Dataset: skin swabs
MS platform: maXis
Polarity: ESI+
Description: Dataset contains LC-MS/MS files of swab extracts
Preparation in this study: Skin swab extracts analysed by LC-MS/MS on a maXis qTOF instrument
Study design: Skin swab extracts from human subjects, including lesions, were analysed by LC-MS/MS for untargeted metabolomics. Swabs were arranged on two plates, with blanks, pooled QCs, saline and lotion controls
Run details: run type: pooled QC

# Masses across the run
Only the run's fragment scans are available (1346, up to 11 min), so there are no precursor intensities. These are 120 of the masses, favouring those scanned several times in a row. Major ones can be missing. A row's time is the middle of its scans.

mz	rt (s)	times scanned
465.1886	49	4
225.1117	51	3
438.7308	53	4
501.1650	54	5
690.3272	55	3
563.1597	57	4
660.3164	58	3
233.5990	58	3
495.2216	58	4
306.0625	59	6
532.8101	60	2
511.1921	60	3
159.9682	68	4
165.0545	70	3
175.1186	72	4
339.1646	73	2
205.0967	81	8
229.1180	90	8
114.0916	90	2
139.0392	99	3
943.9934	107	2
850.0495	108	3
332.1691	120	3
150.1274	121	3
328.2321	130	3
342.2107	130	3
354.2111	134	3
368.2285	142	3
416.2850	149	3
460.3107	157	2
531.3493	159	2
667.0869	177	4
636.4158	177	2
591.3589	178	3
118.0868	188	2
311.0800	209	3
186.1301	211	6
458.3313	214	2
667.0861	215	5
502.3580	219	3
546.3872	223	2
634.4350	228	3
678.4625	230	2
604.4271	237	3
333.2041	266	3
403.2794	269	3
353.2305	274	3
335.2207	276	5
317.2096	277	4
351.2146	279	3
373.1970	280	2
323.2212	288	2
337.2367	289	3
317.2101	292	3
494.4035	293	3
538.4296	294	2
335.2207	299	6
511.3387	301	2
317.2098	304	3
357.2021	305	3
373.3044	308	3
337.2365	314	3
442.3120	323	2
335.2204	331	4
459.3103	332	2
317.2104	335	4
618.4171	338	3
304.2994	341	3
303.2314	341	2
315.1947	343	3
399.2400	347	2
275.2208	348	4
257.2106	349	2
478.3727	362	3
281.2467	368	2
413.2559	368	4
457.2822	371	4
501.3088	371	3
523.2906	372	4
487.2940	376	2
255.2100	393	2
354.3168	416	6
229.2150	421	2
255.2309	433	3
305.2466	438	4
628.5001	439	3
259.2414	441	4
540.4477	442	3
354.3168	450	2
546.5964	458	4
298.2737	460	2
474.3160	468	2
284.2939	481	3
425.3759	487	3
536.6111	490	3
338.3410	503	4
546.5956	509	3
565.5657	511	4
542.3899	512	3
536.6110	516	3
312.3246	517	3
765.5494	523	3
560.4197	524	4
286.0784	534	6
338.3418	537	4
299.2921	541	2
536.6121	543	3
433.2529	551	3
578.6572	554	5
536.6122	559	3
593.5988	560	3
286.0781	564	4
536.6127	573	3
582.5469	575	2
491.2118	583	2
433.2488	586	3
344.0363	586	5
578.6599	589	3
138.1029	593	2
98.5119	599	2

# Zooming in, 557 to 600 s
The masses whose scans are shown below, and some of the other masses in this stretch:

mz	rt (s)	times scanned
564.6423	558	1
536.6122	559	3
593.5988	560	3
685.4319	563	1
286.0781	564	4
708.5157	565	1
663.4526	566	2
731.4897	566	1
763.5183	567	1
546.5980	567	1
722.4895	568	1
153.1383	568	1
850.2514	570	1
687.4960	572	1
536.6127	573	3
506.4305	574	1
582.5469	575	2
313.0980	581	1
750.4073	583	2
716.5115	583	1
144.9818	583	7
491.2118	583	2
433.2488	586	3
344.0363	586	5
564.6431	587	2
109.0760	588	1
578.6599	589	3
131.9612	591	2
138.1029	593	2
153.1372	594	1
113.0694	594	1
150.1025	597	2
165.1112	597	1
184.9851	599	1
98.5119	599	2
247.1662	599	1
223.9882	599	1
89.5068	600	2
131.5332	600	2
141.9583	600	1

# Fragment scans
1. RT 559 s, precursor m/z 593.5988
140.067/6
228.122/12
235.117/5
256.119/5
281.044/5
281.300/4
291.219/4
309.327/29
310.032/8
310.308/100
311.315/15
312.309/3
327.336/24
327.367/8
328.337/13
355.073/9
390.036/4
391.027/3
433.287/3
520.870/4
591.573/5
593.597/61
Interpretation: [M+H]+ of C38H76N2O2; probably CCCCCCCCCCCCCCCCCC(=O)NCCNC(=O)CCCCCCCCCCCCCCCCC or a near isomer. (p = 0.72).
Peak assignments:
- 309.327 C20H41N2+
- 310.308 C20H40NO+
- 327.336 C20H43N2O+
- 593.597 C38H77N2O2+ (precursor)

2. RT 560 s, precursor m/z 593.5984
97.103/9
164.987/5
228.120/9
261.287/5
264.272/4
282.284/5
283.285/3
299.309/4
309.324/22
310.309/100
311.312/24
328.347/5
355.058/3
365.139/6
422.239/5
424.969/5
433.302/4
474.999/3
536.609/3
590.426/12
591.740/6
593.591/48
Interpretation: Ion C38H77N2O2+, likely [M+H]+ of C38H76N2O2; structure open. A better scan would help confirm this. (p = 0.70).
Structure candidates for C38H76N2O2 [M+H]+, most likely first:
- CCCCCCCCCCCCCCCCCC(=O)NCCNC(=O)CCCCCCCCCCCCCCCCC (0.27)
- CC(C)CCCCCCCCCCCCCCC(=O)NCCNC(=O)CCCCCCCCCCCCCCC(C)C (0.04)
- not listed (0.69)
Peak assignments:
- 309.324 C20H41N2+
- 310.309 C20H40NO+
- 593.591 C38H77N2O2+ (precursor)

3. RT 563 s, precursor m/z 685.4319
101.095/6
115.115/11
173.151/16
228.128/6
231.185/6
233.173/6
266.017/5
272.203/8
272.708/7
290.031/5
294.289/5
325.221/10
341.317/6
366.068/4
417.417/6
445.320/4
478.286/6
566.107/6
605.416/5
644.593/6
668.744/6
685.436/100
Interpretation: Tentative composition C42H63NaO4P+. Another ion of the same compound would help confirm this.

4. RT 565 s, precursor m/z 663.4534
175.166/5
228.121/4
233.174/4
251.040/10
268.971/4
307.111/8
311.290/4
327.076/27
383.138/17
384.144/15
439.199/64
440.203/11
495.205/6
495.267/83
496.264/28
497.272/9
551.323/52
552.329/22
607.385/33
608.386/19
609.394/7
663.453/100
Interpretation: C42H63O4P, seen as [M+H]+. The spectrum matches Tris(2,4-di-tert-butylphenyl)phosphate, CC(C)(C)c1ccc(OP(=O)(Oc2ccc(C(C)(C)C)cc2C(C)(C)C)Oc2ccc(C(C)(C)C)cc2C(C)(C)C)c(C(C)(C)C)c1 (MSI level 2). No standard was run, so an isomer is possible.
Peak assignments:
- 327.076 C18H16O4P+
- 383.138 C22H24O4P+
- 439.199 C26H32O4P+
- 495.267 C30H40O4P+
- 663.453 C42H64O4P+ (precursor)

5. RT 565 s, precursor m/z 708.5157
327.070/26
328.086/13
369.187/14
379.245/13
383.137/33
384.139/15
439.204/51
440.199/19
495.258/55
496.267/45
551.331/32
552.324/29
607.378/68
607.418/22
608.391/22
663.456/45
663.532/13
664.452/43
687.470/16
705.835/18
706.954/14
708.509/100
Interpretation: Ranked ion formulas (unconfirmed): C37H75NO9P+, score 0.28. Precursor loses C2H7N to 663.456.

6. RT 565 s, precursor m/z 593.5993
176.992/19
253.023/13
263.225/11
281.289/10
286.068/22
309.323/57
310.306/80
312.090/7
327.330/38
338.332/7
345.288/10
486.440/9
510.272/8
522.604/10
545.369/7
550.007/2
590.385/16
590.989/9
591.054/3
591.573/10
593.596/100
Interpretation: Tentative composition C38H77N2O2+.

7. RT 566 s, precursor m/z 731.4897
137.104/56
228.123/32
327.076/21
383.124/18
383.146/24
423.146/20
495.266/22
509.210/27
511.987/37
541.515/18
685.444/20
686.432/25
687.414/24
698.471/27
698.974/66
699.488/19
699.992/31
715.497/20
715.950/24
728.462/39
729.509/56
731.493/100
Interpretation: Precursor loses C2H7N to 686.432, C2H6O to 685.444.

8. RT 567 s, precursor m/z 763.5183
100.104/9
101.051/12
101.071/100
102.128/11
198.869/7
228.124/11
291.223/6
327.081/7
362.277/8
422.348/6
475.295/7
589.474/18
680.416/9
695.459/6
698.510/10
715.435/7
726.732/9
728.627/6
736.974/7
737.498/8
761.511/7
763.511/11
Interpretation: By mass alone: 102.128 C6H16N+, 101.071 C4H9N2O+.

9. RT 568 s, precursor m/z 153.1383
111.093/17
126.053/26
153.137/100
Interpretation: Tentative composition C9H17N2+. A better scan would help confirm this.

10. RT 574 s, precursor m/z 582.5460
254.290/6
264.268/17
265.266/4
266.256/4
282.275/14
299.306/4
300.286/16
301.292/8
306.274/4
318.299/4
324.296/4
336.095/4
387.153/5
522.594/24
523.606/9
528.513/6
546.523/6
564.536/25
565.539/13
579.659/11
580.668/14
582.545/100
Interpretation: A weak lead: Cer 36:1;O3, C36H71NO4, [M+H]+.

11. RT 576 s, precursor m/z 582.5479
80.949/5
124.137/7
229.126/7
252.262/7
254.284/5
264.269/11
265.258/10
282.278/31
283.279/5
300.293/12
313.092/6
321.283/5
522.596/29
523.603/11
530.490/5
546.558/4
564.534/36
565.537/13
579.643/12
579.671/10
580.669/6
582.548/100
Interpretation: A weak lead: Cer 36:1;O3, C36H71NO4, [M+H]+.

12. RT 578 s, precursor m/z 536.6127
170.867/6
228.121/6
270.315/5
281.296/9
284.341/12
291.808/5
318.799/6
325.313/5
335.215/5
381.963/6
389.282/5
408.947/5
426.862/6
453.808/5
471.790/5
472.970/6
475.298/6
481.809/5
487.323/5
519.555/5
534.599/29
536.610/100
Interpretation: Tentative composition C37H78N+.

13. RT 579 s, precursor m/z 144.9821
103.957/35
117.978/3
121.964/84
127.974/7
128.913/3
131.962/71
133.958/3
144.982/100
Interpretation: Reads as inorganic or metal-containing ion. (p = 0.80)

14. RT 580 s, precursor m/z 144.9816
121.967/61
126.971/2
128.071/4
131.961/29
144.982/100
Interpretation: Tentative composition C2H7ClO3P+.

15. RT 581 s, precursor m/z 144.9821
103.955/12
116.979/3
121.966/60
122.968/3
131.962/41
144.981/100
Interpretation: Reads as inorganic or metal-containing ion. (p = 0.80)

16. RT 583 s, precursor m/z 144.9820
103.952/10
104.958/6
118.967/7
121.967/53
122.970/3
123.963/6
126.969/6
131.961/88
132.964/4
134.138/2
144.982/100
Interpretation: Tentative composition C5H2N2NaS+. A better scan would help confirm this. Some main peaks are unassigned, so the spectrum may be mixed.

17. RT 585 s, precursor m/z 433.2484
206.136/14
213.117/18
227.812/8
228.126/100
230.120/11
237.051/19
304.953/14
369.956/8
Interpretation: Tentative composition C18H38N2NaO8+. Another ion of the same compound would help confirm this. (p = 0.74).
Peak assignments:
- 206.136 C9H20NO4+

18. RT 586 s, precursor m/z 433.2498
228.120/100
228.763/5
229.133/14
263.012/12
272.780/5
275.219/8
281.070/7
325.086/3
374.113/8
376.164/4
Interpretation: Tentatively Dexpanthenol, CC(C)(CO)C(O)C(=O)NCCCO (C9H19NO4, [2M+Na]+). Another ion of the same compound would help confirm this. (p = 0.52).
Peak assignments:
- 275.219 C15H31O4+

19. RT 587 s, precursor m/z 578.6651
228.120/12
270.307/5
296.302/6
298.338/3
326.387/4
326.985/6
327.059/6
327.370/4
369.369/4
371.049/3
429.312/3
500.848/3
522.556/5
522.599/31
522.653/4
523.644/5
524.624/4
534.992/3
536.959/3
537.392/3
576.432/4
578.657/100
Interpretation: Tentative composition C40H84N+. A better scan would help confirm this.

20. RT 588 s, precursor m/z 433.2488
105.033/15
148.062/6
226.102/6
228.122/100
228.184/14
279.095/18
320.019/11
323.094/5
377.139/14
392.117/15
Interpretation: Tentative composition C18H38N2NaO8+. Another ion of the same compound would help confirm this. (p = 0.63).
Peak assignments:
- 148.062 C5H10NO4+

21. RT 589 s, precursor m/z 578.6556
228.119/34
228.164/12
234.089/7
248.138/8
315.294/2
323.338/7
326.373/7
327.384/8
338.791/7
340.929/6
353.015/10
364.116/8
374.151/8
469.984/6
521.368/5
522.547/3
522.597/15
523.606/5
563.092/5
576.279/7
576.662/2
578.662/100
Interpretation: Tentative composition C40H84N+. A better scan would help confirm this.

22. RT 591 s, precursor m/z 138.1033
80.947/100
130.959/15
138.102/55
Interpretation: Tentative composition C7H12N3+. A better scan would help confirm this.

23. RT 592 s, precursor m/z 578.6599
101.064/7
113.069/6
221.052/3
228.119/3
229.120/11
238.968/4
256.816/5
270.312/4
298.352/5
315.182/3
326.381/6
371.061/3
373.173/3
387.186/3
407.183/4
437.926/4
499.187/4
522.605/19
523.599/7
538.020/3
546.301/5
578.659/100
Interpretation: Tentative composition C40H84N+. A better scan would help confirm this.

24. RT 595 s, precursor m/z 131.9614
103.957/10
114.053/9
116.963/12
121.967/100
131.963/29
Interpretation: Reads as inorganic or metal-containing ion. A better scan would help confirm this. (p = 0.78)

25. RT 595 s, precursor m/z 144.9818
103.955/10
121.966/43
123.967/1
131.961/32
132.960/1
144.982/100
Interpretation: Reads as inorganic or metal-containing ion. (p = 0.80)

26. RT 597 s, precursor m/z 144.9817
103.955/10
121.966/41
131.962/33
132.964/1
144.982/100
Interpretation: Reads as inorganic or metal-containing ion. (p = 0.80)

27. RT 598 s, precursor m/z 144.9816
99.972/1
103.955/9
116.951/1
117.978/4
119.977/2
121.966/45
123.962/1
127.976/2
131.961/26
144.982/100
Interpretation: Reads as inorganic or metal-containing ion. (p = 0.80)

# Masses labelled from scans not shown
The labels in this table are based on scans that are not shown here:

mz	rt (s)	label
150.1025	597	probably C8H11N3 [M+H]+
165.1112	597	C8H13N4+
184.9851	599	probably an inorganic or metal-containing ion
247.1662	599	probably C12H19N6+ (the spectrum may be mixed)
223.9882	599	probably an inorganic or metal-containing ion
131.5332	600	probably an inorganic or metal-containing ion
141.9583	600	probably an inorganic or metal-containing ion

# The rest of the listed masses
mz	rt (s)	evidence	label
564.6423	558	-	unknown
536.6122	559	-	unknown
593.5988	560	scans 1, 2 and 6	likely CCCCCCCCCCCCCCCCCC(=O)NCCNC(=O)CCCCCCCCCCCCCCCCC or an isomer, C38H76N2O2 [M+H]+, usually a lab contaminant
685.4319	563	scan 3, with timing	probably [M+Na]+ of the molecule that gives 663.4526 (putatively Tris(2,4-di-tert-butylphenyl)phosphate), usually a lab contaminant
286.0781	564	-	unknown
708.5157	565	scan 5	unknown
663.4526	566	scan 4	putatively Tris(2,4-di-tert-butylphenyl)phosphate, C42H63O4P [M+H]+, usually a lab contaminant
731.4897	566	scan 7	unknown
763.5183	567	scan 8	unknown
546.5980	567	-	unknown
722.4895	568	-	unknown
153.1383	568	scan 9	tentatively C9H17N2+
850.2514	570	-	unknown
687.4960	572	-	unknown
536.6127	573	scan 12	tentatively C37H78N+
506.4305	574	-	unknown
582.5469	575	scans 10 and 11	tentatively Cer 36:1;O3, C36H71NO4 [M+H]+
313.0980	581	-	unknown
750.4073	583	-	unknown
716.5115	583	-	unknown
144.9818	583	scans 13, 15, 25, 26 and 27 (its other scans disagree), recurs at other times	probably an inorganic or metal-containing ion (perhaps background, or a peak's tail)
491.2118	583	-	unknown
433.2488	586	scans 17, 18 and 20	tentatively Dexpanthenol, C9H19NO4 [2M+Na]+
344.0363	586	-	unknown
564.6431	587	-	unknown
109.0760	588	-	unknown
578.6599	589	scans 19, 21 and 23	tentatively C40H84N+
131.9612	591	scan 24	probably an inorganic or metal-containing ion
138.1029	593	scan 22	tentatively C7H12N3+
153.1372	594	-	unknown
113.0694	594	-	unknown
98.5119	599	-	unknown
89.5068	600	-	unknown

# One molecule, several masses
- At 566 s, 2 masses probably come from one molecule, putatively Tris(2,4-di-tert-butylphenyl)phosphate (C42H63O4P), usually a lab contaminant: 663.4526 [M+H]+ and 685.4319 [M+Na]+.